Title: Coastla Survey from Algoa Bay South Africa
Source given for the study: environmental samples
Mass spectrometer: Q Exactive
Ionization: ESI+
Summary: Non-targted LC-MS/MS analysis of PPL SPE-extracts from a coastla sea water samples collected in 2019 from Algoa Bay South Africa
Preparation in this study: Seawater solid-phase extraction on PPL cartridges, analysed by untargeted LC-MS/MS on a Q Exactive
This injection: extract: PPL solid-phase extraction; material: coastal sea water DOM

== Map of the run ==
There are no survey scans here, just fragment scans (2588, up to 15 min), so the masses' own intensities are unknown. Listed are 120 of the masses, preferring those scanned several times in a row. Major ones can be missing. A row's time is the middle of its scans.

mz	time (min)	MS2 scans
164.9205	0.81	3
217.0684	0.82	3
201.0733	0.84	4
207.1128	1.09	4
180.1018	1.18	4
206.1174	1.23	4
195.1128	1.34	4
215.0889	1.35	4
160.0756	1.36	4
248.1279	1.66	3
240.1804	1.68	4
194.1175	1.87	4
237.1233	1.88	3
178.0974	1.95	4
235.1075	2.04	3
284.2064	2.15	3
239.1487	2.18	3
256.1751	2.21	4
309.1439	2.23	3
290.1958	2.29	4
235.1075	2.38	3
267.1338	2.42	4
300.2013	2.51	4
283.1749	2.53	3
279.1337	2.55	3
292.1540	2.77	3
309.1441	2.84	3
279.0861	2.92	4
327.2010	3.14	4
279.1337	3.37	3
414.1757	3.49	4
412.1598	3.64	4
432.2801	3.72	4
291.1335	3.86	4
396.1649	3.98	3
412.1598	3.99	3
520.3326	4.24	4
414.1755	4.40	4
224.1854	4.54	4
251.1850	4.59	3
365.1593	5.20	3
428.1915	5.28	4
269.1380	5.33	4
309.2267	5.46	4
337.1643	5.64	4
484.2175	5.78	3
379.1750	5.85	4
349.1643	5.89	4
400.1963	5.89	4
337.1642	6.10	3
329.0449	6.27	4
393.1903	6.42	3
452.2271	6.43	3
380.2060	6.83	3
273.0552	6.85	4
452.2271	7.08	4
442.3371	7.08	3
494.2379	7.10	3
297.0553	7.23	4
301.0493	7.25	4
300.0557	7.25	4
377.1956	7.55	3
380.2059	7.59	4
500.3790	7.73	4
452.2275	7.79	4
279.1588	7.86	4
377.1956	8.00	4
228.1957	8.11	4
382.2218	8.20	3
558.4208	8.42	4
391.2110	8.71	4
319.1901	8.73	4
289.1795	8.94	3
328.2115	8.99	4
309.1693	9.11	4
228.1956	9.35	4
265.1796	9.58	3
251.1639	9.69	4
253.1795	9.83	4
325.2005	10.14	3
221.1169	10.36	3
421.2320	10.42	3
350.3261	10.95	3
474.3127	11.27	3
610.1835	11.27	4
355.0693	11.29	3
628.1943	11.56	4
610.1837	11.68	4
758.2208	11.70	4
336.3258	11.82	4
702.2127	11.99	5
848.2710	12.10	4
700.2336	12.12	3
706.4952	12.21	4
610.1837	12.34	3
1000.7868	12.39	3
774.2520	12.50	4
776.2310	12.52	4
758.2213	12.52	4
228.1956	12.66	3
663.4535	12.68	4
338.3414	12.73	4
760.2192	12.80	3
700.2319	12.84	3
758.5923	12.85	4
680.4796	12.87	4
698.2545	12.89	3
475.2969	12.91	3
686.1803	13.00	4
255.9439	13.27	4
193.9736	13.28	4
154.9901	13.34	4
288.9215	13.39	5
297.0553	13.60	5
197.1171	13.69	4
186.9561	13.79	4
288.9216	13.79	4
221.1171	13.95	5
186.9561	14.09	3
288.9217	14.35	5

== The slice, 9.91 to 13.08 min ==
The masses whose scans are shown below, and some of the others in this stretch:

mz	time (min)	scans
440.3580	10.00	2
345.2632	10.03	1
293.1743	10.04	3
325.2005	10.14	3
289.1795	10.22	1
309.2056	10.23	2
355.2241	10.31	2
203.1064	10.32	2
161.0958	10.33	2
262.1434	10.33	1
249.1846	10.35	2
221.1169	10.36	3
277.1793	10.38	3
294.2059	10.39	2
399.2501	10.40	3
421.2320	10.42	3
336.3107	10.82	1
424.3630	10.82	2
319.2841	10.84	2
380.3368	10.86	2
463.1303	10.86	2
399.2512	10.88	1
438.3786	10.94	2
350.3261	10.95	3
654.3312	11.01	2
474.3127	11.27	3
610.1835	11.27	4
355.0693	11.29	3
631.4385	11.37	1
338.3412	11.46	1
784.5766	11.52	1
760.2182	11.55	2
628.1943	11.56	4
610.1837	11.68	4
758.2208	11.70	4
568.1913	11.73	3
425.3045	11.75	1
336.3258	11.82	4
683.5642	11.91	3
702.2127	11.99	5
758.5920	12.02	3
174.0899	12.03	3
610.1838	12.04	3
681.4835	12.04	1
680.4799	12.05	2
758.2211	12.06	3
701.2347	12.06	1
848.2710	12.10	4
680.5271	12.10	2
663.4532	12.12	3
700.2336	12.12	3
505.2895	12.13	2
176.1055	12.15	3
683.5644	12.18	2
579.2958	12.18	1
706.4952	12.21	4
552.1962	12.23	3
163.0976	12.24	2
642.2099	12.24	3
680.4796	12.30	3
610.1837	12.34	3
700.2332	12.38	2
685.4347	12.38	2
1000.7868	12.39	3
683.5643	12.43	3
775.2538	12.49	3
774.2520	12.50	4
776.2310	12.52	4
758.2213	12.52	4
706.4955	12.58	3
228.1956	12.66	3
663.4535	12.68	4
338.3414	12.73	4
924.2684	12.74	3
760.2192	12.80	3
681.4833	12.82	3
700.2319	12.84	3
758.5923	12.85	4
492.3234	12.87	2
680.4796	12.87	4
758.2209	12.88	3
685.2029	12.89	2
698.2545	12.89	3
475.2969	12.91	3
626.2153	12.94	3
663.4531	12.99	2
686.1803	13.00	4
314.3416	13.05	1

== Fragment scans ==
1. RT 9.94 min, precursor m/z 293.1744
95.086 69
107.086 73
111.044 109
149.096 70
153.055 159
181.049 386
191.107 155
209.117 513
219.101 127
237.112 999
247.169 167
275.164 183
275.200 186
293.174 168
Ion formula C17H25O4+; adduct and structure open.
Peak formulas, by exact mass:
  95.086 = C7H11+
  107.086 = C8H11+
  111.044 = C6H7O2+
  149.096 = C10H13O+
  153.055 = C8H9O3+
  181.049 = C9H9O4+
  191.107 = C12H15O2+
  209.117 = C12H17O3+ (C5H8O lost)
  219.101 = C13H15O3+ (C4H10O lost)
  237.112 = C13H17O4+ (C4H8 lost)
  247.169 = C16H23O2+ (CH2O2 lost)
  275.164 = C17H23O3+ (H2O lost)
  293.174 = C17H25O4+ (precursor)

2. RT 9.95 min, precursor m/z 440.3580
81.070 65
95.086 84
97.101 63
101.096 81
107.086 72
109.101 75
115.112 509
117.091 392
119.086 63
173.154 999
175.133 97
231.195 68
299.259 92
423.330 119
Likely formula C22H46O7 ([M+NH4]+, ion C22H50NO7+).
Candidates for C22H46O7 [M+NH4]+, with the chance of each:
  CCCCOCC(C)OCC(C)OCC(C)OCC(C)OCC(C)OCC(C)O 0.24
  CCCCOC(C)COC(C)COC(C)COC(C)COC(C)COC(C)CO 0.07
  other 0.69
Peak formulas, by exact mass:
  81.070 = C6H9+
  95.086 = C7H11+
  97.101 = C7H13+
  101.096 = C6H13O+
  107.086 = C8H11+
  109.101 = C8H13+
  115.112 = C7H15O+
  117.091 = C6H13O2+
  119.086 = C9H11+
  173.154 = C10H21O2+
  175.133 = C9H19O3+
  231.195 = C13H27O3+

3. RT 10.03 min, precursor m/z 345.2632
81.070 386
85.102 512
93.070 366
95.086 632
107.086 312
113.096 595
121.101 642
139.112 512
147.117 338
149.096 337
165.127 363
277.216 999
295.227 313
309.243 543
A weak lead: FA 18:1;O3 methyl ester, C19H36O5, [M+H]+.
Peak formulas, by exact mass:
  81.070 = C6H9+
  85.102 = C6H13+
  93.070 = C7H9+
  95.086 = C7H11+
  107.086 = C8H11+
  113.096 = C7H13O+
  121.101 = C9H13+
  139.112 = C9H15O+
  147.117 = C11H15+
  149.096 = C10H13O+
  165.127 = C11H17O+
  277.216 = C18H29O2+
  295.227 = C18H31O3+
  309.243 = C19H33O3+ (2 H2O lost)

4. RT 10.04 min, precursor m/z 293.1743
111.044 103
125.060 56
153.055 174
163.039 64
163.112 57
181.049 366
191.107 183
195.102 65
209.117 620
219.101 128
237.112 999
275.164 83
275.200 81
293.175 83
Likely formula C17H24O4 ([M+H]+, ion C17H25O4+).
Peak formulas, by exact mass:
  111.044 = C6H7O2+
  125.060 = C7H9O2+
  153.055 = C8H9O3+
  163.039 = C9H7O3+
  163.112 = C11H15O+
  181.049 = C9H9O4+
  191.107 = C12H15O2+
  195.102 = C11H15O3+ (C6H10O lost)
  209.117 = C12H17O3+ (C5H8O lost)
  219.101 = C13H15O3+ (C4H10O lost)
  237.112 = C13H17O4+ (C4H8 lost)
  275.164 = C17H23O3+ (H2O lost)
  293.175 = C17H25O4+ (precursor)

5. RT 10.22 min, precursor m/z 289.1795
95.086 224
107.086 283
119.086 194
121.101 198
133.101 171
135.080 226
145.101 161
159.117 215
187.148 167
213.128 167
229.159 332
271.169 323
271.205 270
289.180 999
Ion formula C18H25O3+; adduct and structure open.
Peak formulas, by exact mass:
  95.086 = C7H11+
  107.086 = C8H11+
  119.086 = C9H11+
  121.101 = C9H13+
  145.101 = C11H13+
  159.117 = C12H15+
  187.148 = C14H19+
  213.128 = C15H17O+ (C3H8O2 lost)
  229.159 = C16H21O+ (C2H4O2 lost)
  271.169 = C18H23O2+ (H2O lost)
  289.180 = C18H25O3+ (precursor)

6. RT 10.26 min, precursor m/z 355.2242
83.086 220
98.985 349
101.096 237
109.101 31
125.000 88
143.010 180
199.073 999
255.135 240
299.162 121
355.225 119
Likely formula C16H35O6P ([M+H]+, ion C16H36O6P+). Class: Organic phosphoric acids and derivatives.
Candidates for C16H35O6P [M+H]+, with the chance of each:
  CCCCOCCOP(=O)(OCCCC)OCCOCCCC (in silico) 0.22
  other 0.78
Peak formulas, by exact mass:
  83.086 = C6H11+
  98.985 = H4O4P+
  101.096 = C6H13O+
  125.000 = C2H6O4P+
  143.010 = C2H8O5P+
  199.073 = C6H16O5P+
  255.135 = C10H24O5P+
  299.162 = C12H28O6P+ (C4H8 lost)
  355.225 = C16H36O6P+ (precursor)

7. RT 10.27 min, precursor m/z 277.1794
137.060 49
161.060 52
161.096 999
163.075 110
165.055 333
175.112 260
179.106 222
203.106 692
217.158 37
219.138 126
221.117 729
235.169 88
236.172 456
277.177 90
Ion formula C17H25O3+; adduct and structure open.
Candidates for C17H24O3 [M+H]+, with the chance of each:
  CC(C)(C)C1=CC(=CC(=O)CO)C=C(C(C)(C)C)C1=O 0.10
  other 0.90
Peak formulas, by exact mass:
  137.060 = C8H9O2+
  161.060 = C10H9O2+
  161.096 = C11H13O+
  163.075 = C10H11O2+
  165.055 = C9H9O3+
  175.112 = C12H15O+
  179.106 = C11H15O2+ (C6H10O lost)
  203.106 = C13H15O2+ (C4H10O lost)
  219.138 = C14H19O2+ (C3H6O lost)
  221.117 = C13H17O3+ (C4H8 lost)
  235.169 = C15H23O2+ (C2H2O lost)

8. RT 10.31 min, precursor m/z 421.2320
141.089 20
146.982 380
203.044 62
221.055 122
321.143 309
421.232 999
Ion formula C18H39NaO7P+; adduct and structure open. Class: Organic phosphoric acids and derivatives.
Peak formulas, by exact mass:
  141.089 = C6H14NaO2+
  146.982 = C2H5NaO4P+
  203.044 = C6H13NaO4P+
  221.055 = C6H15NaO5P+
  421.232 = C18H39NaO7P+ (precursor)

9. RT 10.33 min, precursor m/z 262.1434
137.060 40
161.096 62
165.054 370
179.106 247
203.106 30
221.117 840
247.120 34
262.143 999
Ion formula C15H20NO3+; adduct and structure open.
Peak formulas, by exact mass:
  137.060 = C8H9O2+
  161.096 = C11H13O+
  165.054 = C9H9O3+ (C6H11N lost)
  179.106 = C11H15O2+ (C4H5NO lost)
  221.117 = C13H17O3+ (C2H3N lost)
  262.143 = C15H20NO3+ (precursor)

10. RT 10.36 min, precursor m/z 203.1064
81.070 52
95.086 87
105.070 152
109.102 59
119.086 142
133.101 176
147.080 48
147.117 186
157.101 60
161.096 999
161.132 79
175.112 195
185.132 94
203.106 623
Ion formula C13H15O2+; adduct and structure open.
Peak formulas, by exact mass:
  81.070 = C6H9+
  95.086 = C7H11+
  105.070 = C8H9+ (C5H6O2 lost)
  119.086 = C9H11+ (C4H4O2 lost)
  147.080 = C10H11O+ (C3H4O lost)
  147.117 = C11H15+ (C2O2 lost)
  157.101 = C12H13+ (CH2O2 lost)
  161.096 = C11H13O+ (C2H2O lost)
  175.112 = C12H15O+ (CO lost)
  203.106 = C13H15O2+ (precursor)

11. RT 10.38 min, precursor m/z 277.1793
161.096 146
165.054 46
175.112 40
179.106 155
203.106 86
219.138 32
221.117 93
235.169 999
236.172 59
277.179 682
Ion formula C17H25O3+; adduct and structure open.
Candidates for C17H24O3 [M+H]+, with the chance of each:
  CC(=O)OC=C1C=C(C(C)(C)C)C(=O)C(C(C)(C)C)=C1 0.26
  (3,6-ditert-butyl-2-formylphenyl) acetate, CC(=O)Oc1c(C(C)(C)C)ccc(C(C)(C)C)c1C=O 0.03
  other 0.71
Peak formulas, by exact mass:
  161.096 = C11H13O+
  165.054 = C9H9O3+
  179.106 = C11H15O2+ (C6H10O lost)
  203.106 = C13H15O2+ (C4H10O lost)
  221.117 = C13H17O3+ (C4H8 lost)
  235.169 = C15H23O2+ (C2H2O lost)
  277.179 = C17H25O3+ (precursor)

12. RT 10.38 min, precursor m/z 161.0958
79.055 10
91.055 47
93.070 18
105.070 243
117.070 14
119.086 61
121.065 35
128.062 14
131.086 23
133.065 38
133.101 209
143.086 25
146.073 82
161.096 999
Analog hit: 4-Phenyl-3-buten-2-one | CC(=O)C=Cc1ccccc1 | [M+H]+ | delta +14.0157 | +CH2. Ion C11H13O+, neutral C11H12O. Suggests one more CH2 (methylated form or homolog). The scaffold is a hypothesis.
Peak formulas, by exact mass:
  79.055 = C6H7+ (C5H6O lost)
  91.055 = C7H7+ (C4H6O lost)
  93.070 = C7H9+ (C4H4O lost)
  105.070 = C8H9+ (C3H4O lost)
  117.070 = C9H9+ (C2H4O lost)
  119.086 = C9H11+ (C2H2O lost)
  121.065 = C8H9O+ (C3H4 lost)
  131.086 = C10H11+ (CH2O lost)
  143.086 = C11H11+ (H2O lost)
  146.073 = C10H10O+•
  161.096 = C11H13O+ (precursor)

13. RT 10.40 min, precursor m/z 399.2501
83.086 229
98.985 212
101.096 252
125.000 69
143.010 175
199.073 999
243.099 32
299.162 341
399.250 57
Level 2: Tri(butoxyethyl)phosphate | C18H39O7P | [M+H]+ | CCCCOCCOP(=O)(OCCOCCCC)OCCOCCCC. Class: Organic acids and derivatives > Organic phosphoric acids and derivatives.
Peak formulas, by exact mass:
  83.086 = C6H11+
  98.985 = H4O4P+
  101.096 = C6H13O+ from *CCOCCCC
  125.000 = C2H6O4P+
  143.010 = C2H8O5P+
  199.073 = C6H16O5P+
  243.099 = C8H20O6P+
  299.162 = C12H28O6P+ from *OP(=O)(OCCOCCCC)OCCOCCCC
  399.250 = C18H40O7P+ (precursor)

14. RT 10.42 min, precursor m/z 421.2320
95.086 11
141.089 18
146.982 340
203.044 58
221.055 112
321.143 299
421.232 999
Elutes with scan 13, and the two masses fit one molecule, C18H39O7P, as [M+H]+ there and [M+Na]+ here. That would make the ion C18H39NaO7P+.
Candidates for C18H39O7P [M+Na]+, with the chance of each:
  Tri(butoxyethyl)phosphate, CCCCOCCOP(=O)(OCCOCCCC)OCCOCCCC 0.17
  other 0.83
Peak formulas, by exact mass:
  141.089 = C6H14NaO2+
  146.982 = C2H5NaO4P+
  203.044 = C6H13NaO4P+
  221.055 = C6H15NaO5P+
  421.232 = C18H39NaO7P+ (precursor)

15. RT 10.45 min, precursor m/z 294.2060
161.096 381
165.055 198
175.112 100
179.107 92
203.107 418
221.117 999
Ion formula C17H28NO3+; adduct and structure open. Class: Benzene and substituted derivatives.
Peak formulas, by exact mass:
  161.096 = C11H13O+
  165.055 = C9H9O3+
  175.112 = C12H15O+
  179.107 = C11H15O2+
  221.117 = C13H17O3+ (C4H11N lost)

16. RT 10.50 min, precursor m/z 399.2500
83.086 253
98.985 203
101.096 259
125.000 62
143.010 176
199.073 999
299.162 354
Putatively Tri(butoxyethyl)phosphate (C18H39O7P, [M+H]+): C(CCC)OCCOP(=O)(OCCOCCCC)OCCOCCCC.
Peak formulas, by exact mass:
  83.086 = C6H11+
  98.985 = H4O4P+
  101.096 = C6H13O+ from *CCOCCCC
  125.000 = C2H6O4P+
  143.010 = C2H8O5P+
  199.073 = C6H16O5P+
  299.162 = C12H28O6P+ from *OP(=O)(OCCOCCCC)OCCOCCCC

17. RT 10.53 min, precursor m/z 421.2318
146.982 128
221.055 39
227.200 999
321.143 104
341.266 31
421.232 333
Comes out with scan 13, and the two masses fit one molecule, C18H39O7P, as [M+H]+ there and [M+Na]+ here. [M+Na]+ of C18H39O7P; best candidate, uncertain: Tri(butoxyethyl)phosphate, CCCCOCCOP(=O)(OCCOCCCC)OCCOCCCC. Class: Organic phosphoric acids and derivatives.
Candidates for C18H39O7P [M+Na]+, with the chance of each:
  Tri(butoxyethyl)phosphate, CCCCOCCOP(=O)(OCCOCCCC)OCCOCCCC 0.69
  tris[2-(2-methylpropoxy)ethyl] phosphate, CC(C)COCCOP(=O)(OCCOCC(C)C)OCCOCC(C)C 0.09
  tris[1-(2-methylpropoxy)ethyl] phosphate, CC(C)COC(C)OP(=O)(OC(C)OCC(C)C)OC(C)OCC(C)C 0.07
  tris[2-[(2-methylpropan-2-yl)oxy]ethyl] phosphate, CC(C)(C)OCCOP(=O)(OCCOC(C)(C)C)OCCOC(C)(C)C 0.04
  other 0.11
Peak formulas, by exact mass:
  146.982 = C2H5NaO4P+
  227.200 = C14H27O2+
  421.232 = C18H39NaO7P+ (precursor)

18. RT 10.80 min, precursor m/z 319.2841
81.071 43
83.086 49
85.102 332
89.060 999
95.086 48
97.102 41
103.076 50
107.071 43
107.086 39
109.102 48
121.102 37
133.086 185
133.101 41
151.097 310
Tentative: Triethylene Glycol Monododecyl Ether (C18H38O4, [M+H]+), CCCCCCCCCCCCOCCOCCOCCO, or a close isomer. Chain isomers are possible.
Peak formulas, by exact mass:
  85.102 = C6H13+
  97.102 = C7H13+
  107.071 = C4H11O3+
  151.097 = C6H15O4+

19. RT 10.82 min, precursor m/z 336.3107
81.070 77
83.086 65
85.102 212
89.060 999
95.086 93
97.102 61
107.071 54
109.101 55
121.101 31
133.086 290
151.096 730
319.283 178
Comes out with scan 18, and together they fit one molecule, C18H38O4, as [M+H]+ there and [M+NH4]+ here. [M+NH4]+ of C18H38O4; probably Triethylene Glycol Monododecyl Ether, CCCCCCCCCCCCOCCOCCOCCO or a near isomer. Class: Organooxygen compounds.
Peak formulas, by exact mass:
  81.070 = C6H9+
  83.086 = C6H11+
  85.102 = C6H13+
  95.086 = C7H11+
  97.102 = C7H13+
  107.071 = C4H11O3+
  109.101 = C8H13+
  151.096 = C6H15O4+

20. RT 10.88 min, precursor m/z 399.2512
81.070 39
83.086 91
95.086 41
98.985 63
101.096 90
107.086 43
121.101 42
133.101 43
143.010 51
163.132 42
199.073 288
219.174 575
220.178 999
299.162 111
Tentative composition C18H40O7P+.

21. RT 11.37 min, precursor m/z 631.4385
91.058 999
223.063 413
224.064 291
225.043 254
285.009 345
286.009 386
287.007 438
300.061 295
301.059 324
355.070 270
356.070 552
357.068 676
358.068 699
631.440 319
No annotation.

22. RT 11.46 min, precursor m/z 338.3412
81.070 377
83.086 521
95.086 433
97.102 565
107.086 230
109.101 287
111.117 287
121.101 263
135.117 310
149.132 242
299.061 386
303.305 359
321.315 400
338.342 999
FA 22:1 amide, C22H43NO, [M+H]+ (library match).
Peak formulas, by exact mass:
  81.070 = C6H9+
  83.086 = C6H11+
  95.086 = C7H11+
  97.102 = C7H13+
  107.086 = C8H11+
  109.101 = C8H13+
  111.117 = C8H15+
  121.101 = C9H13+
  135.117 = C10H15+
  149.132 = C11H17+
  303.305 = C22H39+ (H2O + NH3 lost)
  321.315 = C22H41O+ (NH3 lost)
  338.342 = C22H44NO+ (precursor)

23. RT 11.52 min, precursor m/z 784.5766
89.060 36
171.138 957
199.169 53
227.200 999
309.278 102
[M+NH4]+ of C40H78O13; probably CCCCCCCCCCCC(=O)OCCOCCOCCOCCOCCOCCOCCOCCOCCOCCOC(=O)CCCCCCC or a near isomer. Class: Glycerolipids.
Peak formulas, by exact mass:
  171.138 = C10H19O2+
  199.169 = C12H23O2+
  227.200 = C14H27O2+

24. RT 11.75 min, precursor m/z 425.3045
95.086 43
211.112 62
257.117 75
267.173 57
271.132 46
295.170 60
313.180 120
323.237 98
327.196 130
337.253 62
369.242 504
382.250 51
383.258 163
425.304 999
Ion formula C28H41O3+; adduct and structure open.
Peak formulas, by exact mass:
  95.086 = C7H11+
  211.112 = C15H15O+
  257.117 = C16H17O3+
  295.170 = C20H23O2+
  313.180 = C20H25O3+
  327.196 = C21H27O3+ (C7H14 lost)
  337.253 = C24H33O+ (C4H8O2 lost)
  369.242 = C24H33O3+ (C4H8 lost)
  383.258 = C25H35O3+ (C3H6 lost)
  425.304 = C28H41O3+ (precursor)

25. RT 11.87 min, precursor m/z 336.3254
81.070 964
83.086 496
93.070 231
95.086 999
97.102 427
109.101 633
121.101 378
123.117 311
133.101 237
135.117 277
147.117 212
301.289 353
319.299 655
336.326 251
Ion formula C22H42NO+; adduct and structure open.
Peak formulas, by exact mass:
  81.070 = C6H9+
  83.086 = C6H11+
  93.070 = C7H9+
  95.086 = C7H11+
  97.102 = C7H13+
  109.101 = C8H13+
  121.101 = C9H13+
  123.117 = C9H15+
  135.117 = C10H15+
  147.117 = C11H15+
  301.289 = C22H37+ (H2O + NH3 lost)
  319.299 = C22H39O+ (NH3 lost)
  336.326 = C22H42NO+ (precursor)

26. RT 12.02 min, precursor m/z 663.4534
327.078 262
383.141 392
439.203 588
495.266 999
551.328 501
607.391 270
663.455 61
Neutral formula C42H63O4P ([M+H]+); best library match Tris(2,4-di-tert-butylphenyl)phosphate, SMILES CC(C)(C)c1ccc(OP(=O)(Oc2ccc(C(C)(C)C)cc2C(C)(C)C)Oc2ccc(C(C)(C)C)cc2C(C)(C)C)c(C(C)(C)C)c1.
Peak formulas, by exact mass:
  383.141 = C22H24O4P+
  439.203 = C26H32O4P+
  495.266 = C30H40O4P+
  551.328 = C34H48O4P+
  607.391 = C38H56O4P+ (C4H8 lost)
  663.455 = C42H64O4P+ (precursor)

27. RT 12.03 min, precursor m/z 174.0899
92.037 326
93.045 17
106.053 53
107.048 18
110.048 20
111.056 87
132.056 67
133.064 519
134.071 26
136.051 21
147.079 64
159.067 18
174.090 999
Precursor loses HCN to 147.079. Low-mass fragments fit 134.071 C7H8N3+, 132.056 C7H6N3+.

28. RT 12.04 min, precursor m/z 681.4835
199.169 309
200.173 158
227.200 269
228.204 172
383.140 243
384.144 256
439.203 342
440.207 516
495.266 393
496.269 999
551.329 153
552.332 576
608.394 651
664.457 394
Tentative composition C42H67NO4P+. What was isolated is the M+1 isotope of that ion.

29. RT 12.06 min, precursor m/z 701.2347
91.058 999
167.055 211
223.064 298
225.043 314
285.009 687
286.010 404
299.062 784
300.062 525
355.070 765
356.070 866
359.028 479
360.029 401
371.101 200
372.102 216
Reads as siloxane background ion.

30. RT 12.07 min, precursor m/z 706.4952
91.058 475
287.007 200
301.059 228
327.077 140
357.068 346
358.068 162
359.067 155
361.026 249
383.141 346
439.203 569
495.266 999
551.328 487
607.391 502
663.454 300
No confident match or formula.

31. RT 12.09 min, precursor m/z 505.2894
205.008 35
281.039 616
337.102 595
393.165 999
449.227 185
Tentative composition C29H46O3PS+.
Candidates for C29H45O3PS [M+H]+, with the chance of each:
  CSP(=O)(Oc1ccc(C(C)(C)C)cc1C(C)(C)C)Oc1ccc(C(C)(C)C)cc1C(C)(C)C (in silico) 0.16
  other 0.84
Peak formulas, by exact mass:
  281.039 = C13H14O3PS+
  337.102 = C17H22O3PS+
  393.165 = C21H30O3PS+
  449.227 = C25H38O3PS+ (C4H8 lost)

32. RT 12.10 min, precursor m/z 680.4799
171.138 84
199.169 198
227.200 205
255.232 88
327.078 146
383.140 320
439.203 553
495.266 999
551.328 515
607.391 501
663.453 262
Comes out with scan 26, and the two masses fit one molecule, C42H63O4P, as [M+H]+ there and [M+NH4]+ here. Likely Tris(2,4-di-tert-butylphenyl)phosphate, CC(C)(C)c1ccc(OP(=O)(Oc2ccc(C(C)(C)C)cc2C(C)(C)C)Oc2ccc(C(C)(C)C)cc2C(C)(C)C)c(C(C)(C)C)c1 (C42H63O4P, [M+NH4]+). Class: Organic phosphoric acids and derivatives.
Candidates for C42H63O4P [M+NH4]+, with the chance of each:
  Tris(2,4-di-tert-butylphenyl)phosphate, CC(C)(C)c1ccc(OP(=O)(Oc2ccc(C(C)(C)C)cc2C(C)(C)C)Oc2ccc(C(C)(C)C)cc2C(C)(C)C)c(C(C)(C)C)c1 0.83
  other 0.17
Peak formulas, by exact mass:
  495.266 = C30H40O4P+
  551.328 = C34H48O4P+
  607.391 = C38H56O4P+ (C4H11N lost)

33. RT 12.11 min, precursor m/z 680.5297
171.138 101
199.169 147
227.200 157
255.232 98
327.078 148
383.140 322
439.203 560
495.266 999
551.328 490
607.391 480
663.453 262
Ion formula C36H74NO10+; adduct and structure open. A better scan would help confirm this. Much of the strong signal is not assigned to this ion.

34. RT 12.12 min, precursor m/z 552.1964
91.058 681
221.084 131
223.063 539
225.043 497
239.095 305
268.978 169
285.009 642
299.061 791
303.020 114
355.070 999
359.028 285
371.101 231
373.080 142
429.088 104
Reads as siloxane background ion.

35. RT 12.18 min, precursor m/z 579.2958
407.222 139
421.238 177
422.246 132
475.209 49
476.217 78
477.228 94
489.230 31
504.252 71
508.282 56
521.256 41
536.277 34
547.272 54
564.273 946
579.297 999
Likely formula C35H38N4O4 ([M+H]+, ion C35H39N4O4+). Class: Tetrapyrroles and derivatives.
Candidates for C35H38N4O4 [M+H]+, with the chance of each:
  CCC1=C(C)C2=NC1=CC1=C(C)C3=C(O)CC(=C4NC(=C(C)C5=NC(=C2)C(C(C)=O)=C5C)C(C)C4CCC(=O)OC)C3=N1 0.13
  CCC(O)=C1C2=NC(=C1C)C=C1NC(=C3CC(=O)C4=C(C)C(=CC5=NC(=C2)C(C)=C5CC)N=C34)C(CCC(=O)OC)C1C 0.06
  other 0.81
Peak formulas, by exact mass:
  407.222 = C26H31O4+
  421.238 = C27H33O4+
  477.228 = C30H29N4O2+
  521.256 = C32H33N4O3+ (C3H6O lost)
  547.272 = C34H35N4O3+ (CH4O lost)
  564.273 = C34H36N4O4+•
  579.297 = C35H39N4O4+ (precursor)

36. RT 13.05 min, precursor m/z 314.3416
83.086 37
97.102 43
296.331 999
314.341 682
Likely formula C20H43NO ([M+H]+, ion C20H44NO+).
Peak formulas, by exact mass:
  97.102 = C7H13+
  296.331 = C20H42N+ (H2O lost)
  314.341 = C20H44NO+ (precursor)

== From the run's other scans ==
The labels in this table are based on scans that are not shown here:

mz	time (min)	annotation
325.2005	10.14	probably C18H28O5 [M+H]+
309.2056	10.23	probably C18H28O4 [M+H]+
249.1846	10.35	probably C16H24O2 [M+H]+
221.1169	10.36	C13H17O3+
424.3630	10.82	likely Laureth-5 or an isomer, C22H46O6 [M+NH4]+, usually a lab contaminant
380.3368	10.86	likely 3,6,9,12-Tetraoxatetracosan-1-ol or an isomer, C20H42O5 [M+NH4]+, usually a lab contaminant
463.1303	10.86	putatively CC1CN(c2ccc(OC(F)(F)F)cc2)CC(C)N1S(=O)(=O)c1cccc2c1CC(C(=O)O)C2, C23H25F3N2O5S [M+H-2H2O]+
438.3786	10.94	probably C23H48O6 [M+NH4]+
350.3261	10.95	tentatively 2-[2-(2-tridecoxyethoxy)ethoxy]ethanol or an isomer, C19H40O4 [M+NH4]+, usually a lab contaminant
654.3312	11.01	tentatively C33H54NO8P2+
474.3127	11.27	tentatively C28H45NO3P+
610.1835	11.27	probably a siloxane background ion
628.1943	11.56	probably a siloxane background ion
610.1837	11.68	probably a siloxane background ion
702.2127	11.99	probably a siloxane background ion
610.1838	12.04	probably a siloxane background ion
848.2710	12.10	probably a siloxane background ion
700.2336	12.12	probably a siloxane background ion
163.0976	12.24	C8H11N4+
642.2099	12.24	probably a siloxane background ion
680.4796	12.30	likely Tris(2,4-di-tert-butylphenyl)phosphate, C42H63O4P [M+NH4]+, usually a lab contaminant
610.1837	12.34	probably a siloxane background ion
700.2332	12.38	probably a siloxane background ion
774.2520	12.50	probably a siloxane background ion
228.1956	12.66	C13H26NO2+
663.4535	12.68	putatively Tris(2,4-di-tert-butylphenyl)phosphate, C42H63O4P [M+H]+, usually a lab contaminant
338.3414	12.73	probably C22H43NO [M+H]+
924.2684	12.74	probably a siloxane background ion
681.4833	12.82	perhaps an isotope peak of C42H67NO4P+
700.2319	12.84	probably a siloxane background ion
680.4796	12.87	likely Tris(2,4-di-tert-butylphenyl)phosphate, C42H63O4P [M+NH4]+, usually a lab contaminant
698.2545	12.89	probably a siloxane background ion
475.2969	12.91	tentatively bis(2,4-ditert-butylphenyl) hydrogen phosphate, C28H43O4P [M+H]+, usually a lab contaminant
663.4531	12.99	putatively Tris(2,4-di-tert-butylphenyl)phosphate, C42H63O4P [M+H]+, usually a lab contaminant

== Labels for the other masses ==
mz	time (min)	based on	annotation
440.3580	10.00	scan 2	probably C22H46O7 [M+NH4]+
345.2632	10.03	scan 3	tentatively FA 18:1;O3 methyl ester, C19H36O5 [M+H]+
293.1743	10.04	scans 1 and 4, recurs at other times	probably C17H24O4 [M+H]+ (perhaps background, or a peak's tail)
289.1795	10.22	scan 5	C18H25O3+
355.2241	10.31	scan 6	probably C16H35O6P [M+H]+
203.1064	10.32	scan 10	C13H15O2+
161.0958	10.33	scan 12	probably C11H12O [M+H]+
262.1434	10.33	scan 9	C15H20NO3+
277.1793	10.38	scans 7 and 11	C17H25O3+
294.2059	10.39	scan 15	C17H28NO3+
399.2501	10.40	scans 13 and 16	putatively Tri(butoxyethyl)phosphate, C18H39O7P [M+H]+, usually a lab contaminant
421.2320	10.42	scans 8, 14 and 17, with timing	probably [M+Na]+ of the molecule that gives 399.2501 (putatively Tri(butoxyethyl)phosphate), usually a lab contaminant
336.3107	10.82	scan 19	likely Triethylene Glycol Monododecyl Ether or an isomer, C18H38O4 [M+NH4]+, usually a lab contaminant
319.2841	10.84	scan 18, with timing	probably [M+H]+ of the molecule that gives 336.3107 (likely Triethylene Glycol Monododecyl Ether or an isomer), usually a lab contaminant
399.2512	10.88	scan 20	tentatively C18H40O7P+
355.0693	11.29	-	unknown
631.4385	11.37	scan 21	unknown
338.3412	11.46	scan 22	putatively FA 22:1 amide, C22H43NO [M+H]+, usually a lab contaminant
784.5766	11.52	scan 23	likely CCCCCCCCCCCC(=O)OCCOCCOCCOCCOCCOCCOCCOCCOCCOCCOC(=O)CCCCCCC or an isomer, C40H78O13 [M+NH4]+, usually a lab contaminant
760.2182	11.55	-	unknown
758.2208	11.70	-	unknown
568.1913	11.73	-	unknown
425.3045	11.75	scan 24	C28H41O3+
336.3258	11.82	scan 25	C22H42NO+
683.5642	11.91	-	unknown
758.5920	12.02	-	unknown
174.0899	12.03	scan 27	unknown
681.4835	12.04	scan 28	perhaps an isotope peak of C42H67NO4P+
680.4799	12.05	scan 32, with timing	probably [M+NH4]+ of the molecule that gives 663.4532 (putatively Tris(2,4-di-tert-butylphenyl)phosphate), usually a lab contaminant
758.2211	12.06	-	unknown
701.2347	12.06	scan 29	probably a siloxane background ion
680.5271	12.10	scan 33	probably C36H74NO10+ (the spectrum may be mixed)
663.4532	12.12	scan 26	putatively Tris(2,4-di-tert-butylphenyl)phosphate, C42H63O4P [M+H]+, usually a lab contaminant
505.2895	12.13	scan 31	tentatively C29H46O3PS+
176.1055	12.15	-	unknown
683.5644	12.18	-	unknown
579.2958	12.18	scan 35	probably C35H38N4O4 [M+H]+
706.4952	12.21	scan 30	unknown
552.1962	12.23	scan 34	probably a siloxane background ion
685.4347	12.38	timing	probably [M+Na]+ of the molecule that gives 680.4796 (likely Tris(2,4-di-tert-butylphenyl)phosphate), usually a lab contaminant
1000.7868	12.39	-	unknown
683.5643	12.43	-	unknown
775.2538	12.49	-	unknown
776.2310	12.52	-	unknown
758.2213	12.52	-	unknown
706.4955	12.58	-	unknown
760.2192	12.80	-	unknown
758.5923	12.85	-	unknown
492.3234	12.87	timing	probably [M+NH4]+ of the molecule that gives 475.2969 (C28H43O4P), usually a lab contaminant
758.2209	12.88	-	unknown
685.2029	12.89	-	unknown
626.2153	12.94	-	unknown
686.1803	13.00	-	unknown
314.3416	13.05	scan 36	probably C20H43NO [M+H]+

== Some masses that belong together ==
- At 10.40 min, 2 masses probably come from one molecule, putatively Tri(butoxyethyl)phosphate (C18H39O7P), usually a lab contaminant: 399.2501 [M+H]+ and 421.2320 [M+Na]+.
- At 10.82 min, 2 masses probably come from one molecule, likely Triethylene Glycol Monododecyl Ether or an isomer (C18H38O4), usually a lab contaminant: 336.3107 [M+NH4]+ and 319.2841 [M+H]+.
- At 12.12 min, 2 masses probably come from one molecule, putatively Tris(2,4-di-tert-butylphenyl)phosphate (C42H63O4P), usually a lab contaminant: 663.4532 [M+H]+ and 680.4799 [M+NH4]+.
- At 12.30 min, 2 masses probably come from one molecule, likely Tris(2,4-di-tert-butylphenyl)phosphate (C42H63O4P), usually a lab contaminant: 680.4796 [M+NH4]+ and 685.4347 [M+Na]+.
- At 12.91 min, 2 masses probably come from one molecule, tentatively bis(2,4-ditert-butylphenyl) hydrogen phosphate (C28H43O4P), usually a lab contaminant: 475.2969 [M+H]+ and 492.3234 [M+NH4]+.